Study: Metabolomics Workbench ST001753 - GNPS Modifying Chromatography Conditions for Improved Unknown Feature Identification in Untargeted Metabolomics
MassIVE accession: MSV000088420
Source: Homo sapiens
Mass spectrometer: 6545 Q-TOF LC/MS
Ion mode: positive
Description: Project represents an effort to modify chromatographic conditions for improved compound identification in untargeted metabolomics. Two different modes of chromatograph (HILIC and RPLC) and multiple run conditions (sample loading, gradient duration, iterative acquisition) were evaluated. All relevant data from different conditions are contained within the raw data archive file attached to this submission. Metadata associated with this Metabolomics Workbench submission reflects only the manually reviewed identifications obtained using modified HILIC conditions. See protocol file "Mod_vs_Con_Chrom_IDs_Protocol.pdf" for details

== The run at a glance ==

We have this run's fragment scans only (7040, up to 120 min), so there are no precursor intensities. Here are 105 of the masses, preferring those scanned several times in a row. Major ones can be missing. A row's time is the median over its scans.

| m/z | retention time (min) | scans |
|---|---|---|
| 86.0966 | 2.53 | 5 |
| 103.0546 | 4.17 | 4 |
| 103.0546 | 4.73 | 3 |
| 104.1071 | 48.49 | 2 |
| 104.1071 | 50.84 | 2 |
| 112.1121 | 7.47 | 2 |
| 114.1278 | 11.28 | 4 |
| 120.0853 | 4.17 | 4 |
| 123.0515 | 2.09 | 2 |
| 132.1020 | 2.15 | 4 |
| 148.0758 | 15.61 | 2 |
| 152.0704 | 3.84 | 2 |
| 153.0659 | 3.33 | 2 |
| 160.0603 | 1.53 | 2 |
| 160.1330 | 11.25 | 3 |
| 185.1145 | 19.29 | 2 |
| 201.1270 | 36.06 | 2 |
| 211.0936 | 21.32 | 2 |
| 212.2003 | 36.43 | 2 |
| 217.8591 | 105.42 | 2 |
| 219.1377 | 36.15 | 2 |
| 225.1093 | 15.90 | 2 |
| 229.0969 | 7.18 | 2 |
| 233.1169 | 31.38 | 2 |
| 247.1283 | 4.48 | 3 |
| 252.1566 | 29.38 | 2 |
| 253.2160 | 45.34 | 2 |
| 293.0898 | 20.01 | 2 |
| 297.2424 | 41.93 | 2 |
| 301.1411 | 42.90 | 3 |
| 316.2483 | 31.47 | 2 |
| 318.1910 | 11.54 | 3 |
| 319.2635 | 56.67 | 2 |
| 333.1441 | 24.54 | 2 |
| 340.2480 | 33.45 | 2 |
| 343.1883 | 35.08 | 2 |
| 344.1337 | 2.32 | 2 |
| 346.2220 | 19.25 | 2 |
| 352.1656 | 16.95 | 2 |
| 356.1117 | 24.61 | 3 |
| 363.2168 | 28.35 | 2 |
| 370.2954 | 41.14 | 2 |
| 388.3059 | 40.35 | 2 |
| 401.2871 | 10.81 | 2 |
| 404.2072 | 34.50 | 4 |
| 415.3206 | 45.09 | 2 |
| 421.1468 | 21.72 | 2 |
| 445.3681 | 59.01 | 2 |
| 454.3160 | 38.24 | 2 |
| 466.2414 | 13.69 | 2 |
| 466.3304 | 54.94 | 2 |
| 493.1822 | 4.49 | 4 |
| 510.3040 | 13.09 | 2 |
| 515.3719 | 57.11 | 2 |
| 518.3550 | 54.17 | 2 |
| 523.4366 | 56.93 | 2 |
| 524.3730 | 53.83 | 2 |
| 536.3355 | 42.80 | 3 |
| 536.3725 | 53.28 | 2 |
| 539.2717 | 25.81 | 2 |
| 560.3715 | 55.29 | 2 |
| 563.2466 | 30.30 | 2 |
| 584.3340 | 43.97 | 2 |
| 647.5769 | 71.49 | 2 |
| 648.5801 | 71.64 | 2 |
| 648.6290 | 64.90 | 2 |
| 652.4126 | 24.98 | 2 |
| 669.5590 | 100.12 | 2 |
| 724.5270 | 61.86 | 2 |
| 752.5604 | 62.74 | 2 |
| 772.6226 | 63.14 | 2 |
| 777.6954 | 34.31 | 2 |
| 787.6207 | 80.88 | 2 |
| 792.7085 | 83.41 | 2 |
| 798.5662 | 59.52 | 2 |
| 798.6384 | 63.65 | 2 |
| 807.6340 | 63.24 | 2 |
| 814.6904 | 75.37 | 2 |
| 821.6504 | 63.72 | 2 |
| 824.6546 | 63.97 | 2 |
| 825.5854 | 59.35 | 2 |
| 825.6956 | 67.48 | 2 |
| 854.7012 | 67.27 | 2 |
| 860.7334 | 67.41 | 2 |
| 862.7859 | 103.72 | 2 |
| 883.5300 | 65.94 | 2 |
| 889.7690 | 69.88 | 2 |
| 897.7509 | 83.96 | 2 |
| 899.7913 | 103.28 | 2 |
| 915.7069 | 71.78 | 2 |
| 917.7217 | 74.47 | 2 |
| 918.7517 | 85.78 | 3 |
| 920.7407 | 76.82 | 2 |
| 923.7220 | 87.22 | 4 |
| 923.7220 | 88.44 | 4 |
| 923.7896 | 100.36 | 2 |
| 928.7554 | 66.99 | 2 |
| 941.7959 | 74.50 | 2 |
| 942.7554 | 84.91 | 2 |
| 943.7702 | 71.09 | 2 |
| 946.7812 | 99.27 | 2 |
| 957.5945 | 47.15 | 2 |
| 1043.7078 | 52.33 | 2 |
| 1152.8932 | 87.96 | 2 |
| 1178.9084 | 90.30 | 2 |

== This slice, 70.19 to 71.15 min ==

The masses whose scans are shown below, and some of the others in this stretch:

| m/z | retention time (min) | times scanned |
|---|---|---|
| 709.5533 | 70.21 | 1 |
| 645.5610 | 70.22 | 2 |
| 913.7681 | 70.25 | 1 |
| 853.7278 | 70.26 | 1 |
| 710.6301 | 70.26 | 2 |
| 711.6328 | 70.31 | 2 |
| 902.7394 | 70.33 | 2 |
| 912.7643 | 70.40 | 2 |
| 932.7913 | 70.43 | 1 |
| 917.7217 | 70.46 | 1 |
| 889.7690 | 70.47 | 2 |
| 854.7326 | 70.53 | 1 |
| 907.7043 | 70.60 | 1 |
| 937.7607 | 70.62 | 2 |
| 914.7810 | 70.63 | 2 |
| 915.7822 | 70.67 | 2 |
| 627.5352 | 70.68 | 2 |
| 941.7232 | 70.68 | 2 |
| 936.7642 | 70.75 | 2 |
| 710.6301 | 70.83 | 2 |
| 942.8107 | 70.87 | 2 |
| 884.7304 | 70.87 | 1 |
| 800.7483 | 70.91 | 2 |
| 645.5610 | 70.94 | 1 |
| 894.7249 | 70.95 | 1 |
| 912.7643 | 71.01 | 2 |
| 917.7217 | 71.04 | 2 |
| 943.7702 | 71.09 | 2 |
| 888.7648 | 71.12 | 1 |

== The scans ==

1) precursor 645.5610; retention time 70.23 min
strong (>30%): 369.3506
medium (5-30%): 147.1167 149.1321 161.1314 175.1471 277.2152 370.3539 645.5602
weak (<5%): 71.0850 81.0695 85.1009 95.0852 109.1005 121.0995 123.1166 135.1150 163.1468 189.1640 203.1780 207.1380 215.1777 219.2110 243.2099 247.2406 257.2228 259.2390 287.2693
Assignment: Likely the lipid CE 18:4 (C45H72O2, [M+H]+).
Annotated peaks: 81.0695 C6H9+ | 147.1167 C11H15+ | 149.1321 C11H17+ | 161.1314 C12H17+ | 175.1471 C13H19+ | 277.2152 C18H29O2+ | 369.3506 C27H45+ | 645.5602 precursor

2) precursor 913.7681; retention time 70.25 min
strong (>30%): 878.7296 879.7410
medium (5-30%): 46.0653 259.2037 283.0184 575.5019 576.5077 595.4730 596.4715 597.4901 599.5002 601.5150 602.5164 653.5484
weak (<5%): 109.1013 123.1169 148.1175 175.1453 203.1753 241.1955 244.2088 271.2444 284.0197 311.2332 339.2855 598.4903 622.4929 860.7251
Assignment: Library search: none. No confident formula. Mass differences fit H2O + NH3 to 878.7296. Fragments with one fitting formula: 46.0653 C2H8N+.

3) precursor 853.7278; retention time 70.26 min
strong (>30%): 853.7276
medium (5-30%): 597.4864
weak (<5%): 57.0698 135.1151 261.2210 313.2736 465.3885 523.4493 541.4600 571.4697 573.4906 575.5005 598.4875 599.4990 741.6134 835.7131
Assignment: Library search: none. No confident formula. Mass differences fit H2O to 835.7131. Fragments with one fitting formula: 57.0698 C4H9+.

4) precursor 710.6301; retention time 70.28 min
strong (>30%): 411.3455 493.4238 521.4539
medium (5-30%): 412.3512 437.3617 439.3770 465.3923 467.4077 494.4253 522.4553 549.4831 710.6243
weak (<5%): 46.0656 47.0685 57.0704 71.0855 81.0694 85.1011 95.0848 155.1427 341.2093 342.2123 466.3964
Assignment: Level 3: TG 40:1 | C43H80O6 | [M+NH4]+. Only the total of carbons and double bonds is known.
Annotated peaks: 95.0848 C7H11+ | 411.3455 C25H47O4+ | 437.3617 C27H49O4+ | 439.3770 C27H51O4+ | 465.3923 C29H53O4+ | 467.4077 C29H55O4+ | 493.4238 C31H57O4+ | 521.4539 C33H61O4+ | 710.6243 precursor

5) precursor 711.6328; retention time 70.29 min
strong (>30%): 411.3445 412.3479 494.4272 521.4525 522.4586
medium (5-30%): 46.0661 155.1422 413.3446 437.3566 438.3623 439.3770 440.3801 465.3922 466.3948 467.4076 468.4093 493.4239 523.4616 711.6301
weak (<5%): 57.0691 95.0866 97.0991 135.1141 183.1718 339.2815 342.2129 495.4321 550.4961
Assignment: Ion formula probably C43H84NO6+. What was isolated is the M+1 isotope of that ion.

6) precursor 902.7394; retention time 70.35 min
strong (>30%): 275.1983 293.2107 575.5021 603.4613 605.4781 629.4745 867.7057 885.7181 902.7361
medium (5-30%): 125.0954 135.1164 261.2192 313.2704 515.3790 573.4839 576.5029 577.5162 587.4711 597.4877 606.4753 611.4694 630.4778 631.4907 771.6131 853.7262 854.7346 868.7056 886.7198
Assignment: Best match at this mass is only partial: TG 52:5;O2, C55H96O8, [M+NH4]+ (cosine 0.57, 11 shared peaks). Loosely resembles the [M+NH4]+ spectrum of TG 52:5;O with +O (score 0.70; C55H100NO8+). No confident formula. Mass differences fit CH4S to 854.7346. Fragments with one fitting formula: 135.1164 C10H15+.

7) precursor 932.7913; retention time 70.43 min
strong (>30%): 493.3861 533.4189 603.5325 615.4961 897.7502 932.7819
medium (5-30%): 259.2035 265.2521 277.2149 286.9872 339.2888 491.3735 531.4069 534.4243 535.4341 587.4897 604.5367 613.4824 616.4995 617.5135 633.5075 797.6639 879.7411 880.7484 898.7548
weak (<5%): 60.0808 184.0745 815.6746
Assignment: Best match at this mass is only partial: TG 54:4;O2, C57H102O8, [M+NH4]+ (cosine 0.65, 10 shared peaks). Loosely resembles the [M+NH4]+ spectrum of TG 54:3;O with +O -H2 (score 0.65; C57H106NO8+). No confident formula. Mass differences fit H2O + NH3 to 897.7502.

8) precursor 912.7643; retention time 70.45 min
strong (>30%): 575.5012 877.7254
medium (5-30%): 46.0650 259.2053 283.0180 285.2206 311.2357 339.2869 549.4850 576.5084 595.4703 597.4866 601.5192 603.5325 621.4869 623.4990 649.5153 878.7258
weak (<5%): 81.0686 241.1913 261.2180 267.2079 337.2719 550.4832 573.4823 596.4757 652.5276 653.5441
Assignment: Ion formula probably C57H102NO7+.
Annotated peaks: 259.2053 C18H27O+ | 285.2206 C20H29O+ | 311.2357 C22H31O+ | 337.2719 C21H37O3+ | 549.4850 C35H65O4+ | 575.5012 C37H67O4+ | 595.4703 C39H63O4+ | 597.4866 C39H65O4+ | 601.5192 C39H69O4+ | 603.5325 C39H71O4+ | 877.7254 C57H97O6+ (loss of H2O + NH3)

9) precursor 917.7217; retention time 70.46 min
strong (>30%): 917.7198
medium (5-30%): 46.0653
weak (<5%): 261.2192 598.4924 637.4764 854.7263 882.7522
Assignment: Composition C57H98NaO7+; not identified further. Another ion of the same compound would help confirm this.

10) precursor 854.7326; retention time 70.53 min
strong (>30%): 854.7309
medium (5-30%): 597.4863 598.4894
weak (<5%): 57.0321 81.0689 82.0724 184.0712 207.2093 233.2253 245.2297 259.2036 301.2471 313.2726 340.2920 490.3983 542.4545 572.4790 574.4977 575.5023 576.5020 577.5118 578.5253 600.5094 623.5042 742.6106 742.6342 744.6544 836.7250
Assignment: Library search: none. No confident formula. Fragments with one fitting formula: 81.0689 C6H9+.

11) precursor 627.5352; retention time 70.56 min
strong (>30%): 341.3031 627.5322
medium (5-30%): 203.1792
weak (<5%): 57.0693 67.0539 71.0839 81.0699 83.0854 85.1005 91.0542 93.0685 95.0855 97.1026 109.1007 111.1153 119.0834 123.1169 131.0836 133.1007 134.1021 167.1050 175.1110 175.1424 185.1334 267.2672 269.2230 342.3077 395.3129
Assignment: Ion formula probably C41H71O4+. Likely class: Glycerolipids.
Annotated peaks: 57.0693 C4H9+ | 67.0539 C5H7+ | 81.0699 C6H9+ | 83.0854 C6H11+ | 85.1005 C6H13+ | 91.0542 C7H7+ | 95.0855 C7H11+ | 109.1007 C8H13+ | 133.1007 C10H13+ | 203.1792 C15H23+ | 267.2672 C18H35O+ | 341.3031 C21H41O3+ | 395.3129 C24H43O4+ | 627.5322 precursor

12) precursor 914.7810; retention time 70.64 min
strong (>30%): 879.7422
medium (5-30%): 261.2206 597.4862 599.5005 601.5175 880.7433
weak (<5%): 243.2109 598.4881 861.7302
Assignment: Ion formula probably C57H104NO7+.
Annotated peaks: 261.2206 C18H29O+ | 597.4862 C39H65O4+ | 599.5005 C39H67O4+ | 601.5175 C39H69O4+ | 879.7422 C57H99O6+ (loss of H2O + NH3)

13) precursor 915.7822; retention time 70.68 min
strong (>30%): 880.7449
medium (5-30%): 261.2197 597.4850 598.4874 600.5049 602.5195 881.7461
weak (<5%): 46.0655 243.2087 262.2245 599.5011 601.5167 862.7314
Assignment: Composition C57H104NO7+; not identified further. What was isolated is the M+1 isotope of that ion.

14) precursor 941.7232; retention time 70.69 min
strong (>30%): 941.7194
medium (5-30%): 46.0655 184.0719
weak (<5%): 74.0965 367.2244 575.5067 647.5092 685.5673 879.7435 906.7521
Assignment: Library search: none. No confident formula. Fragments with one fitting formula: 74.0965 C4H12N+, 46.0655 C2H8N+.

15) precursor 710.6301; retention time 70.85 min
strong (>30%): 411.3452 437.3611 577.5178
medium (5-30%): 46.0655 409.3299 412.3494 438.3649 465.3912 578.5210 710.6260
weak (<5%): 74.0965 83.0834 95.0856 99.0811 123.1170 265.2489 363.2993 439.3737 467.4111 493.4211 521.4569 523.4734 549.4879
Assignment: Lipid: TG 40:1 (C43H80O6, [M+NH4]+).
Annotated peaks: 46.0655 C2H8N+ | 409.3299 C25H45O4+ | 411.3452 C25H47O4+ | 437.3611 C27H49O4+ | 465.3912 C29H53O4+ | 549.4879 C35H65O4+ | 577.5178 C37H69O4+ | 710.6260 precursor

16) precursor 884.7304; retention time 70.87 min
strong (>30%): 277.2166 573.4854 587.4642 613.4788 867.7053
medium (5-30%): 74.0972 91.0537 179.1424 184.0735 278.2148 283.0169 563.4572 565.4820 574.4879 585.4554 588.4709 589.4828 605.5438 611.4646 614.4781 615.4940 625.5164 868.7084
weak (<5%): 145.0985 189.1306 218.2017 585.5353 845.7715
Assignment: Composition C55H98NO7+; not identified further.
Annotated peaks: 91.0537 C7H7+ | 179.1424 C12H19O+ | 277.2166 C18H29O2+ | 565.4820 C35H65O5+ | 573.4854 C37H65O4+ | 587.4642 C37H63O5+ | 588.4709 C37H64O5+• | 589.4828 C37H65O5+ | 611.4646 C39H63O5+ | 613.4788 C39H65O5+ | 614.4781 C38H64NO5+ | 615.4940 C39H67O5+ | 625.5164 C41H69O4+ | 867.7053 C55H95O7+ (loss of NH3)

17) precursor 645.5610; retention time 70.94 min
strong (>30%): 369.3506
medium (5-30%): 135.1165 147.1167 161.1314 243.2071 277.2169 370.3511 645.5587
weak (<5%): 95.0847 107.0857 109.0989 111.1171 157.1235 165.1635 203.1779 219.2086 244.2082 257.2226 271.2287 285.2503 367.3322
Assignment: Likely the lipid CE 18:4 (C45H72O2, [M+H]+).
Annotated peaks: 107.0857 C8H11+ | 111.1171 C8H15+ | 135.1165 C10H15+ | 147.1167 C11H15+ | 161.1314 C12H17+ | 277.2169 C18H29O2+ | 369.3506 C27H45+ | 645.5587 precursor

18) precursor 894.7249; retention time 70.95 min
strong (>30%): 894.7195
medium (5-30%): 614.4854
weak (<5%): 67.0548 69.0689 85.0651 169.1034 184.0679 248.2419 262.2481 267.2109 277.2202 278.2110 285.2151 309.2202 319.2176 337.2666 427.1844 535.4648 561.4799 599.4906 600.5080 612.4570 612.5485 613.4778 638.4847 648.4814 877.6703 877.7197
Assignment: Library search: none. No confident formula. Fragments with one fitting formula: 85.0651 C5H9O+, 67.0548 C5H7+.

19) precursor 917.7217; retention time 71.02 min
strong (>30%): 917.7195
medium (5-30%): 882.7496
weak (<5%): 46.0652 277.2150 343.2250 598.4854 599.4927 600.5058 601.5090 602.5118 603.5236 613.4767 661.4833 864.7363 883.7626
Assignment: Ion formula probably C57H98NaO7+. Another ion of the same compound would help confirm this.

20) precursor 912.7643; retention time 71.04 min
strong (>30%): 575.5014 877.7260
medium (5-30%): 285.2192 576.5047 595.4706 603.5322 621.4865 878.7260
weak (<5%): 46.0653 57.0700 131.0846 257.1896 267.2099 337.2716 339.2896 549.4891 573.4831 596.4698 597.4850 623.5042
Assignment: Ion formula probably C57H102NO7+.
Annotated peaks: 575.5014 C37H67O4+ | 595.4706 C39H63O4+ | 597.4850 C39H65O4+ | 603.5322 C39H71O4+ | 623.5042 C41H67O4+ | 877.7260 C57H97O6+ (loss of H2O + NH3)

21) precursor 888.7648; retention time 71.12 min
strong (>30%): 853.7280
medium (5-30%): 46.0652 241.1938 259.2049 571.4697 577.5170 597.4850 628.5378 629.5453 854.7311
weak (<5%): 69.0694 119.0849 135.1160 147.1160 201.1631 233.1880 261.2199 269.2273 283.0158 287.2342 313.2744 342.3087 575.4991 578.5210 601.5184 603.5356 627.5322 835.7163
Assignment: C55H102NO7+; most likely C55H98O7 as [M+NH4]+. No structure assigned. Likely class: Glycerolipids.
Annotated peaks: 241.1938 C18H25+ | 259.2049 C18H27O+ | 571.4697 C37H63O4+ | 577.5170 C37H69O4+ | 627.5322 C41H71O4+ | 853.7280 C55H97O6+ (loss of H2O + NH3)

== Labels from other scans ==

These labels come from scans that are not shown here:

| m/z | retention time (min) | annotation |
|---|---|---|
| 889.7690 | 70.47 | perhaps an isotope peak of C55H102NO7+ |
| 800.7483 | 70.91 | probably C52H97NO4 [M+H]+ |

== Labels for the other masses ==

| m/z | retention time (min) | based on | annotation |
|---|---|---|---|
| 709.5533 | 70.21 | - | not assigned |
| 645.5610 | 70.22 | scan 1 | likely CE 18:4, C45H72O2 [M+H]+ |
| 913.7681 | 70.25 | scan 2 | not assigned |
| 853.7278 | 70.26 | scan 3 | not assigned |
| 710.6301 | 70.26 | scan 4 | TG 40:1, C43H80O6 [M+NH4]+ |
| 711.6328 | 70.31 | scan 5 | perhaps an isotope peak of C43H84NO6+ |
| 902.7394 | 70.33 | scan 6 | not assigned |
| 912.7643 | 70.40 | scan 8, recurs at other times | tentatively C57H102NO7+ (perhaps background, or a peak's tail) |
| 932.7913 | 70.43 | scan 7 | not assigned |
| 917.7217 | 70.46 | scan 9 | probably C57H98NaO7+ |
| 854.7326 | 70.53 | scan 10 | not assigned |
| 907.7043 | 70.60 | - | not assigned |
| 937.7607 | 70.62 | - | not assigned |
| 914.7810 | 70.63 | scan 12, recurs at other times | tentatively C57H104NO7+ (perhaps background, or a peak's tail) |
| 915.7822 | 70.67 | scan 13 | perhaps an isotope peak of C57H104NO7+ |
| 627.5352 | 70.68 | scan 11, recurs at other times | tentatively C41H71O4+ (perhaps background, or a peak's tail) |
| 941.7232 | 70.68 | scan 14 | not assigned |
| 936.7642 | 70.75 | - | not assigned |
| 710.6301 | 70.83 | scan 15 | TG 40:1, C43H80O6 [M+NH4]+ |
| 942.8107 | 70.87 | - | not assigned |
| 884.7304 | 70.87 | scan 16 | C55H98NO7+ |
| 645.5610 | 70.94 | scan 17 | likely CE 18:4, C45H72O2 [M+H]+ |
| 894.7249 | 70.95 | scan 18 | not assigned |
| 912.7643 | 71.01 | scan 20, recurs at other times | tentatively C57H102NO7+ (perhaps background, or a peak's tail) |
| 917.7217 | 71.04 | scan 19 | tentatively C57H98NaO7+ |
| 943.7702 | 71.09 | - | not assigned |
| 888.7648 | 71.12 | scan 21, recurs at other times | probably C55H98O7 [M+NH4]+ (perhaps background, or a peak's tail) |